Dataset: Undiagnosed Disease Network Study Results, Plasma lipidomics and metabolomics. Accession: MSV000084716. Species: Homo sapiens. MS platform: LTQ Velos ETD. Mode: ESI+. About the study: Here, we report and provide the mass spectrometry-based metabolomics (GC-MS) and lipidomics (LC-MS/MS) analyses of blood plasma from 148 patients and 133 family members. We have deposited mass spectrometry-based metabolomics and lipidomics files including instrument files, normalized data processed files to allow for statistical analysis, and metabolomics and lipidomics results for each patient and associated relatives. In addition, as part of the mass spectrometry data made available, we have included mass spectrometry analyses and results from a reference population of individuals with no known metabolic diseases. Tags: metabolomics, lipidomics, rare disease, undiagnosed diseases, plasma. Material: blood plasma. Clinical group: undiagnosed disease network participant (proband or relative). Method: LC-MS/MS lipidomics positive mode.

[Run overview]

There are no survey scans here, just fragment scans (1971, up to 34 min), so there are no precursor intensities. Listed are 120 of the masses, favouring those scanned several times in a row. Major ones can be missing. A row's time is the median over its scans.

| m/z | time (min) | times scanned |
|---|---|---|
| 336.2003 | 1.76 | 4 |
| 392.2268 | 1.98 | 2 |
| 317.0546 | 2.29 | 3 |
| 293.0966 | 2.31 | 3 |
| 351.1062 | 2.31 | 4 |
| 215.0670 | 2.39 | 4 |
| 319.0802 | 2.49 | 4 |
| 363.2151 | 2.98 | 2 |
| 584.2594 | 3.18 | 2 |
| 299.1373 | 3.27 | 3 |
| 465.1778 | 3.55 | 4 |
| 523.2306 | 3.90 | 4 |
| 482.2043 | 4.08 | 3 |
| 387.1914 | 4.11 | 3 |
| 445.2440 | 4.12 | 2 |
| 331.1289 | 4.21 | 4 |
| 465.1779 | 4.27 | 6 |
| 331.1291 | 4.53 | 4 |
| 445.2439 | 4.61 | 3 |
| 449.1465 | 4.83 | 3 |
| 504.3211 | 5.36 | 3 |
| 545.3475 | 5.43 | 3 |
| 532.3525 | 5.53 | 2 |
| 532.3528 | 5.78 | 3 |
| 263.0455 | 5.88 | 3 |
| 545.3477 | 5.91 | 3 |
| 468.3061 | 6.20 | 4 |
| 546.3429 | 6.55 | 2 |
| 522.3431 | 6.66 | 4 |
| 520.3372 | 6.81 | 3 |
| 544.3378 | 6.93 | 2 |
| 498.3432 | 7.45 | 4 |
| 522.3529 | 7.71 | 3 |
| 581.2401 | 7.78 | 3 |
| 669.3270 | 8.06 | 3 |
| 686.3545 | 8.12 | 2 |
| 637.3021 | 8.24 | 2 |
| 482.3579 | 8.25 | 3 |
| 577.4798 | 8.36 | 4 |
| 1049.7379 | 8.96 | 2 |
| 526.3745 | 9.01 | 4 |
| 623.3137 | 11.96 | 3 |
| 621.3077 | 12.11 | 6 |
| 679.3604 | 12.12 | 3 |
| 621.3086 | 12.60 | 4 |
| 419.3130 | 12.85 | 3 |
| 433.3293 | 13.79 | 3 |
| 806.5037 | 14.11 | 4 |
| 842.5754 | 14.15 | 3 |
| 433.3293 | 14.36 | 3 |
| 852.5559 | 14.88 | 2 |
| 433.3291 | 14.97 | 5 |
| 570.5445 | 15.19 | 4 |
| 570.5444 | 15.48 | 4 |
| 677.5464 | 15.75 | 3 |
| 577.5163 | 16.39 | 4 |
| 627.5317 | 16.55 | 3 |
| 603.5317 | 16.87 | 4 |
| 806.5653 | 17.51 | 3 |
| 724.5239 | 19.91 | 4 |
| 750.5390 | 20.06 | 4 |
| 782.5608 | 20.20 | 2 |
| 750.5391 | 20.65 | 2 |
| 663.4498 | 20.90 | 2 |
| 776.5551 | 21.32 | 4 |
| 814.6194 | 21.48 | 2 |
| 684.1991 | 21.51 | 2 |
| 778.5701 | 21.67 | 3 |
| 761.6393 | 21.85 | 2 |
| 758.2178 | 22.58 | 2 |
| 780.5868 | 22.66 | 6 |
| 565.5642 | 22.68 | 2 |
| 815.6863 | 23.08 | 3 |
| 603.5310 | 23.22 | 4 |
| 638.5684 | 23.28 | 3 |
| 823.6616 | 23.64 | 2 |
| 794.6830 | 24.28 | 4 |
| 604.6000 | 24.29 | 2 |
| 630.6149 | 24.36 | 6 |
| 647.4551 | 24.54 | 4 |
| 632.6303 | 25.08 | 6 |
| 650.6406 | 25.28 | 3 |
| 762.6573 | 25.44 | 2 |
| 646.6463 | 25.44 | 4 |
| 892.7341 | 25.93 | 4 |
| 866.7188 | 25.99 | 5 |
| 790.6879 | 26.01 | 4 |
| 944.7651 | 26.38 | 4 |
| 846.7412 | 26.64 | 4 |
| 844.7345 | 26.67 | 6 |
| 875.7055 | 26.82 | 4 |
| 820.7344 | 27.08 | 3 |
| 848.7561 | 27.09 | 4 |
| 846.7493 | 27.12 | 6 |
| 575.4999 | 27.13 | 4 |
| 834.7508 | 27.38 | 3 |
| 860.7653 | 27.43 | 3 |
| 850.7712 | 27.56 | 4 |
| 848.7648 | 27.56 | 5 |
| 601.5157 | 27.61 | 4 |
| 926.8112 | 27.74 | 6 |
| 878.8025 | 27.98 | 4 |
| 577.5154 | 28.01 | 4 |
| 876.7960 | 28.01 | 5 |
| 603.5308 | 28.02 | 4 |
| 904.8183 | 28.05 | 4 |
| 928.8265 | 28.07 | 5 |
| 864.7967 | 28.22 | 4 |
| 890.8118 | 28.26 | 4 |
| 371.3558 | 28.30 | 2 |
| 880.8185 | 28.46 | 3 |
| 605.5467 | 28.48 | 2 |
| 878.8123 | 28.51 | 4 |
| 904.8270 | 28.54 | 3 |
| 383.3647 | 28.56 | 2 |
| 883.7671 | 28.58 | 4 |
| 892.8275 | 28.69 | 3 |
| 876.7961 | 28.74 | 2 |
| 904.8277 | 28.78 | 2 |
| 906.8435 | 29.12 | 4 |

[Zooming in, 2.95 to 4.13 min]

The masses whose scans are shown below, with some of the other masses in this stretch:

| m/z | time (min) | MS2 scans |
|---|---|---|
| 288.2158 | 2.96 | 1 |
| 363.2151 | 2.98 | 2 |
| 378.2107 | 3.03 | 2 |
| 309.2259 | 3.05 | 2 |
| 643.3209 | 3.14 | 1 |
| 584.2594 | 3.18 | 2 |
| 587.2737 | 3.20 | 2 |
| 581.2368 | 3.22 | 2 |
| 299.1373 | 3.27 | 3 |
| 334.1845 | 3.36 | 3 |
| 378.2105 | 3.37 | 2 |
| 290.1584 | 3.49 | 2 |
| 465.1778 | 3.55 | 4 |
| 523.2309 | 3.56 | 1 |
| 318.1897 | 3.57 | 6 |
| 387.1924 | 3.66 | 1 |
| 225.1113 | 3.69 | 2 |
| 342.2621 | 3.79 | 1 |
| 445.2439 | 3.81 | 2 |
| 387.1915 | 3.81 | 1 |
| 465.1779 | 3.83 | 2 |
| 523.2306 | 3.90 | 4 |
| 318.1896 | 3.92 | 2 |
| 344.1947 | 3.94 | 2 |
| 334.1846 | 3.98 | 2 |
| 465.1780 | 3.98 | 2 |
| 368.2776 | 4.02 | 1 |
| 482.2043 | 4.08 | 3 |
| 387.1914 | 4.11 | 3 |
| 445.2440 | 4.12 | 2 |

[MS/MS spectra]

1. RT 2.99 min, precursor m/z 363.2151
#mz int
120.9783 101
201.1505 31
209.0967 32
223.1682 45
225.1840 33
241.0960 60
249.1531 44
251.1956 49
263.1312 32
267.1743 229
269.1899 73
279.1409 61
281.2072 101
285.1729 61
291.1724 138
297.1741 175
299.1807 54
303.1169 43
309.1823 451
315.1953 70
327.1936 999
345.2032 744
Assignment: C21H31O5+; most likely C21H30O5 as [M+H]+. No structure assigned.

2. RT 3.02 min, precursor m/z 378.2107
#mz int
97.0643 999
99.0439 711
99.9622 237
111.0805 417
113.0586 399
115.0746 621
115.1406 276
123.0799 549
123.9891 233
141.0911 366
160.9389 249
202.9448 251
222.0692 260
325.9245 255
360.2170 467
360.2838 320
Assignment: Ion formula probably C17H32NO8+. This scan alone may not settle the call. Estimated probability 0.75.
Peaks:
- 141.0911: C8H13O2+
- 123.0799: C8H11O+
- 115.0746: C6H11O2+
- 113.0586: C6H9O2+
- 111.0805: C7H11O+
- 99.0439: C5H7O2+
- 97.0643: C6H9O+

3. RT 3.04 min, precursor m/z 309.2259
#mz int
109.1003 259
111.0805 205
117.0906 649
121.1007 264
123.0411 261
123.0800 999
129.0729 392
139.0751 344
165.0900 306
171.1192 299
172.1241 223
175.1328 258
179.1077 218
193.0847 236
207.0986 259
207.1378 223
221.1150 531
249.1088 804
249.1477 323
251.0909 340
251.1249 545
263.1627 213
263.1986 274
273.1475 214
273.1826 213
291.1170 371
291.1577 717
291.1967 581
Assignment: Ion formula probably C15H33O6+. This scan alone may not settle the call.

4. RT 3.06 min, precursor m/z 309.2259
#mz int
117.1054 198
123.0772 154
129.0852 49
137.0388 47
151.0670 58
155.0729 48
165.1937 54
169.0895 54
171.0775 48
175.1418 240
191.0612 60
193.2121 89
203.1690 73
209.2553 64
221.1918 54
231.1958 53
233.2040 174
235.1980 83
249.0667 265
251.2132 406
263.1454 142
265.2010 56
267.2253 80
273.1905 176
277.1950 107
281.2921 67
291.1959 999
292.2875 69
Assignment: Ion formula probably C15H33O6+. This scan alone may not settle the call. Some main peaks are unassigned, so the spectrum may be mixed.

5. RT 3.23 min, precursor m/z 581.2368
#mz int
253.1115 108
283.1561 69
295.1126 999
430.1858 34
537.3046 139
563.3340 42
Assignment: Ion formula probably C33H33N4O6+. This scan alone may not settle the call.

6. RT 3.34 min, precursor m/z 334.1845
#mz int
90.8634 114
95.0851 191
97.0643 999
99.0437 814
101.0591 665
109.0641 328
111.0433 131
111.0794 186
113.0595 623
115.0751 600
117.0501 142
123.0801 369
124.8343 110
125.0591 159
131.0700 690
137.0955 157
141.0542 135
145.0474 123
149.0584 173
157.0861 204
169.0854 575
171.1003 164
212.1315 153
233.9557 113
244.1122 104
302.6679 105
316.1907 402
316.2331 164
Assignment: C15H28NO7+; most likely C15H24O7 as [M+NH4]+. No structure assigned. This scan alone may not settle the call. Estimated probability 0.75.
Peaks:
- 171.1003: C9H15O3+
- 169.0854: C9H13O3+
- 157.0861: C8H13O3+
- 149.0584: C9H9O2+
- 141.0542: C7H9O3+
- 137.0955: C9H13O+
- 131.0700: C6H11O3+
- 125.0591: C7H9O2+
- 123.0801: C8H11O+
- 115.0751: C6H11O2+
- 113.0595: C6H9O2+
- 111.0794: C7H11O+
- 111.0433: C6H7O2+
- 109.0641: C7H9O+
- 101.0591: C5H9O2+
- 99.0437: C5H7O2+
- 97.0643: C6H9O+
- 95.0851: C7H11+

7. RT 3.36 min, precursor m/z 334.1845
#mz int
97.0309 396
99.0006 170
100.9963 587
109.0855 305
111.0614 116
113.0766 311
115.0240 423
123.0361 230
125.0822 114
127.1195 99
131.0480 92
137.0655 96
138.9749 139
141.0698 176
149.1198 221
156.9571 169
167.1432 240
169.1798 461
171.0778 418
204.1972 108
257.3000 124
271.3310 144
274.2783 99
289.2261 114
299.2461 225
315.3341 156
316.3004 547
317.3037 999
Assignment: Ion formula C15H28NO7+; adduct and structure open. This scan alone may not settle the call. Some main peaks are unassigned, so the spectrum may be mixed.

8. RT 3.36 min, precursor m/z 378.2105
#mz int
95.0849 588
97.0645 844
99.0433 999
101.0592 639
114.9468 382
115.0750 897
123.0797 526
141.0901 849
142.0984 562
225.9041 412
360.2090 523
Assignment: Ion formula probably C17H32NO8+. This spectrum alone may not be enough to confirm it. Estimated probability 0.67.
Peaks:
- 141.0901: C8H13O2+
- 123.0797: C8H11O+
- 115.0750: C6H11O2+
- 101.0592: C5H9O2+
- 99.0433: C5H7O2+
- 97.0645: C6H9O+
- 95.0849: C7H11+

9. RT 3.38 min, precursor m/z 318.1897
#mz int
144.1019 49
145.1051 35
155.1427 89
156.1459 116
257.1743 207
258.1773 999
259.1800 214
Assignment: Ion formula C15H28NO6+; adduct and structure open. This scan alone may not settle the call.

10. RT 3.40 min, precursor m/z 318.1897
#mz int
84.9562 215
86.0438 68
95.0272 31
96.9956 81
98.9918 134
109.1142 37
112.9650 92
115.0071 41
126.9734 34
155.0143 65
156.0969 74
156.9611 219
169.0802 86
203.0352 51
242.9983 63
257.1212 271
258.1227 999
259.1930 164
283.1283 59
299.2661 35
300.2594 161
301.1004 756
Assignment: Ion formula C15H28NO6+; adduct and structure open. This scan alone may not settle the call. Some main peaks are unassigned, so the spectrum may be mixed.

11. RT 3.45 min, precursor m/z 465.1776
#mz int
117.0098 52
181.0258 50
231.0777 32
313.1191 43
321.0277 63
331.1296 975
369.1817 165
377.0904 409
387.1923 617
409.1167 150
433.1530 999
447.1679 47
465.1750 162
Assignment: Mass differences fit CH4O to 433.1530, C4H8 to 409.1167. Candidate ion formulas, none certain: C20H35O8P2+ 0.82. The first would be C20H34O8P2 as [M+H]+. Under C20H35O8P2+: peaks explained: 447.1679 C20H33O7P2+, 433.1530 C19H31O7P2+, 409.1167 C16H27O8P2+, 377.0904 C15H23O7P2+, 369.1817 C19H30O5P+, 321.0277 C11H15O7P2+, 313.1191 C15H22O5P+, 181.0258 C5H10O5P+. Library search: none.

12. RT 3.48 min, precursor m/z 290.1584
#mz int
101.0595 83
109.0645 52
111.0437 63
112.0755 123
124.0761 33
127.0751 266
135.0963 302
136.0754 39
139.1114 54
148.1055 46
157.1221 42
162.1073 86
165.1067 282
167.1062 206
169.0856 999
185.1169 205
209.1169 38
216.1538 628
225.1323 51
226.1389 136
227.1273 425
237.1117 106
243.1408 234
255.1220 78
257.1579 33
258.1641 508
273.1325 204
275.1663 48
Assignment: C13H24NO6+; most likely C13H20O6 as [M+NH4]+. No structure assigned. This scan alone may not settle the call. Estimated probability 0.86.
Candidates for C13H20O6 [M+NH4]+, with the chance of each:
- 0.04 6,8-dioxotridecanedioic acid, O=C(O)CCCCC(=O)CC(=O)CCCCC(=O)O
- 0.03 CCC1CC(=O)OC(C)CC(=O)OC(C)CC(=O)O1
- 0.03 CC(C)(CC(=O)CC(=O)CC(C)(C)C(=O)O)C(=O)O (in silico)
- 0.90 something else
Peaks:
- 273.1325: C13H21O6+ (loss of NH3)
- 255.1220: C13H19O5+ (loss of H2O + NH3)
- 237.1117: C13H17O4+ (loss of 2 H2O + NH3)
- 227.1273: C12H19O4+ (loss of CH5NO2)
- 225.1323: C9H21O6+ (loss of C4H3N)
- 185.1169: C10H17O3+
- 169.0856: C9H13O3+
- 167.1062: C10H15O2+
- 157.1221: C9H17O2+
- 139.1114: C9H15O+
- 127.0751: C7H11O2+
- 111.0437: C6H7O2+
- 109.0645: C7H9O+
- 101.0595: C5H9O2+

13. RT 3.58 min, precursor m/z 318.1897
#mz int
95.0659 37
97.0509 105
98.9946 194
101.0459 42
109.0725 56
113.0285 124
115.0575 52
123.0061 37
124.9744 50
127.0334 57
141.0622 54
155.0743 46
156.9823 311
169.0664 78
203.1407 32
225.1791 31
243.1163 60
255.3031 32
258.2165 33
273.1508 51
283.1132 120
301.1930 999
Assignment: Ion formula C15H28NO6+; adduct and structure open. This scan alone may not settle the call. Some main peaks are unassigned, so the spectrum may be mixed.

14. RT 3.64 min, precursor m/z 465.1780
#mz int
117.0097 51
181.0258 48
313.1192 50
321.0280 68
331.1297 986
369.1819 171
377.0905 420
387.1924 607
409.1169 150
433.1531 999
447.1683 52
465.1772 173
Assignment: Mass differences fit CH4O to 433.1531, C4H8 to 409.1169. Candidate ion formulas, none certain: C20H35O8P2+ 0.72. The first would be C20H34O8P2 as [M+H]+. Under C20H35O8P2+: fragment formulas: 447.1683 C20H33O7P2+, 433.1531 C19H31O7P2+, 409.1169 C16H27O8P2+, 377.0905 C15H23O7P2+, 369.1819 C19H30O5P+, 321.0280 C11H15O7P2+, 313.1192 C15H22O5P+, 181.0258 C5H10O5P+. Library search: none.

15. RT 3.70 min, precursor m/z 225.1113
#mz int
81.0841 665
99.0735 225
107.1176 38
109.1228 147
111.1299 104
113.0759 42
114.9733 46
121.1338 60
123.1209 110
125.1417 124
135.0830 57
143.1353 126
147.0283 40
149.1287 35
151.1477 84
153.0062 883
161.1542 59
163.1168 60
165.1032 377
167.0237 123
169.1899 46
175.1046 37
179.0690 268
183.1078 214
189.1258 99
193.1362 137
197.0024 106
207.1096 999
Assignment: Ion formula probably C12H17O4+. This scan alone may not settle the call. Some main peaks are unassigned, so the spectrum may be mixed.

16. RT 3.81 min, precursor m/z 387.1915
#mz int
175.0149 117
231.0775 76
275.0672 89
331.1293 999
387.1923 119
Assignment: Mass differences fit C4H8 to 331.1293. Candidate ion formulas, none certain: C19H32O6P+ 0.22. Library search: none.

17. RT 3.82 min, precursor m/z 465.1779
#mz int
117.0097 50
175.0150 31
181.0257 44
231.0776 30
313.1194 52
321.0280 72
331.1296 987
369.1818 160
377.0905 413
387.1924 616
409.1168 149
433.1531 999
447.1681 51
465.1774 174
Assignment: Mass differences fit CH4O to 433.1531, C4H8 to 409.1168. Candidate ion formulas, none certain: C20H35O8P2+ 0.78. The first would be C20H34O8P2 as [M+H]+. Under C20H35O8P2+: fragments: 447.1681 C20H33O7P2+, 433.1531 C19H31O7P2+, 409.1168 C16H27O8P2+, 377.0905 C15H23O7P2+, 369.1818 C19H30O5P+, 321.0280 C11H15O7P2+, 313.1194 C15H22O5P+, 181.0257 C5H10O5P+. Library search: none.

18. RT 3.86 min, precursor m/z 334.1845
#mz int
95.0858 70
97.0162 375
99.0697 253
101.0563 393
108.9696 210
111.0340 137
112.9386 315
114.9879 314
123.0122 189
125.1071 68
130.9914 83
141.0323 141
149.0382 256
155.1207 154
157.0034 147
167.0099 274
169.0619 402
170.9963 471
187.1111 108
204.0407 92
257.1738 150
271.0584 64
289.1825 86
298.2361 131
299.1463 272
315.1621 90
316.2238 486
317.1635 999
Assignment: Ion formula C15H28NO7+; adduct and structure open. This scan alone may not settle the call. Some main peaks are unassigned, so the spectrum may be mixed.

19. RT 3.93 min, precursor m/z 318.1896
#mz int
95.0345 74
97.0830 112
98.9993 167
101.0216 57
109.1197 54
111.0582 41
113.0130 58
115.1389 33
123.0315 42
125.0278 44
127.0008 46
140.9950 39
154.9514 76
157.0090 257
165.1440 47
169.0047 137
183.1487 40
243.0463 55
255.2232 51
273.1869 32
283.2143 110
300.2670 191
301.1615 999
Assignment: Ion formula probably C15H28NO6+. This scan alone may not settle the call.

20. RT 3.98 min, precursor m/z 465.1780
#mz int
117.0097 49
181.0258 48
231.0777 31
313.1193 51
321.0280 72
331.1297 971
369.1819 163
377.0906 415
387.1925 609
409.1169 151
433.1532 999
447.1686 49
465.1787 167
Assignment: Mass differences fit CH4O to 433.1532, C4H8 to 409.1169. Candidate ion formulas, none certain: C20H35O8P2+ 0.76. The first would be C20H34O8P2 as [M+H]+. Under C20H35O8P2+: peaks explained: 447.1686 C20H33O7P2+, 433.1532 C19H31O7P2+, 409.1169 C16H27O8P2+, 377.0906 C15H23O7P2+, 369.1819 C19H30O5P+, 321.0280 C11H15O7P2+, 313.1193 C15H22O5P+, 181.0258 C5H10O5P+. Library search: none.

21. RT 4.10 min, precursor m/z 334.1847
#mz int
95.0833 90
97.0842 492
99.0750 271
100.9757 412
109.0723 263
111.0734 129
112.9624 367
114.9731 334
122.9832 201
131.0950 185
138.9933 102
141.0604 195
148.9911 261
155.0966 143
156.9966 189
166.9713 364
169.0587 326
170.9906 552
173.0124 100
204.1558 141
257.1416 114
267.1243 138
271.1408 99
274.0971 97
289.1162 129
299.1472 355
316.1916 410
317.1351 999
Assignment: Ion formula C15H28NO7+; adduct and structure open. This scan alone may not settle the call. Some main peaks are unassigned, so the spectrum may be mixed.

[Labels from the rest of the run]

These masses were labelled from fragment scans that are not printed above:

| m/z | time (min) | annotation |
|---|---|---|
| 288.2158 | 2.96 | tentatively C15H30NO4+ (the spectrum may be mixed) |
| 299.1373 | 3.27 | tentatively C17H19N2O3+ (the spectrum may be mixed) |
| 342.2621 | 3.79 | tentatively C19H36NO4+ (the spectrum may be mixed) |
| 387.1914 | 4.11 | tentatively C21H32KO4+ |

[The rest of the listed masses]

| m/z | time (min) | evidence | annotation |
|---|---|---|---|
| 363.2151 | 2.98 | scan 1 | probably C21H30O5 [M+H]+ |
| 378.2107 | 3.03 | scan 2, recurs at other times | tentatively C17H32NO8+ (perhaps background, or a peak's tail) |
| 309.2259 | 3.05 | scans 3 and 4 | tentatively C15H33O6+ |
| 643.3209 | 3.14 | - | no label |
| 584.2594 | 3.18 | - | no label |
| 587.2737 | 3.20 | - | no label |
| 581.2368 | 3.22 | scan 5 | tentatively C33H33N4O6+ |
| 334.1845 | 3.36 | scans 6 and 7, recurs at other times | probably C15H24O7 [M+NH4]+ (perhaps background, or a peak's tail) |
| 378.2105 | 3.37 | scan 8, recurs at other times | tentatively C17H32NO8+ (perhaps background, or a peak's tail) |
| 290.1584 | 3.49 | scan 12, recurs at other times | probably C13H20O6 [M+NH4]+ (perhaps background, or a peak's tail) |
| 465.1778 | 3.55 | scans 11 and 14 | no label |
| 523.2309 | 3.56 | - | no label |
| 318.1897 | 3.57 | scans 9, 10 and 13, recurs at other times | probably C15H28NO6+ (perhaps background, or a peak's tail) |
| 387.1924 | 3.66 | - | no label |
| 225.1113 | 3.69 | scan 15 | tentatively C12H17O4+ (the spectrum may be mixed) |
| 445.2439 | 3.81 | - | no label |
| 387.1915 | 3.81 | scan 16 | no label |
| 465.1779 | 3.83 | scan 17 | no label |
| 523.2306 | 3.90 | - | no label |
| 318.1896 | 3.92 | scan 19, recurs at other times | tentatively C15H28NO6+ (perhaps background, or a peak's tail) |
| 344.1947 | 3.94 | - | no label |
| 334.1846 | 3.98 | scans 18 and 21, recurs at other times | probably C15H28NO7+ (the spectrum may be mixed) (perhaps background, or a peak's tail) |
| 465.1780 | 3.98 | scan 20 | no label |
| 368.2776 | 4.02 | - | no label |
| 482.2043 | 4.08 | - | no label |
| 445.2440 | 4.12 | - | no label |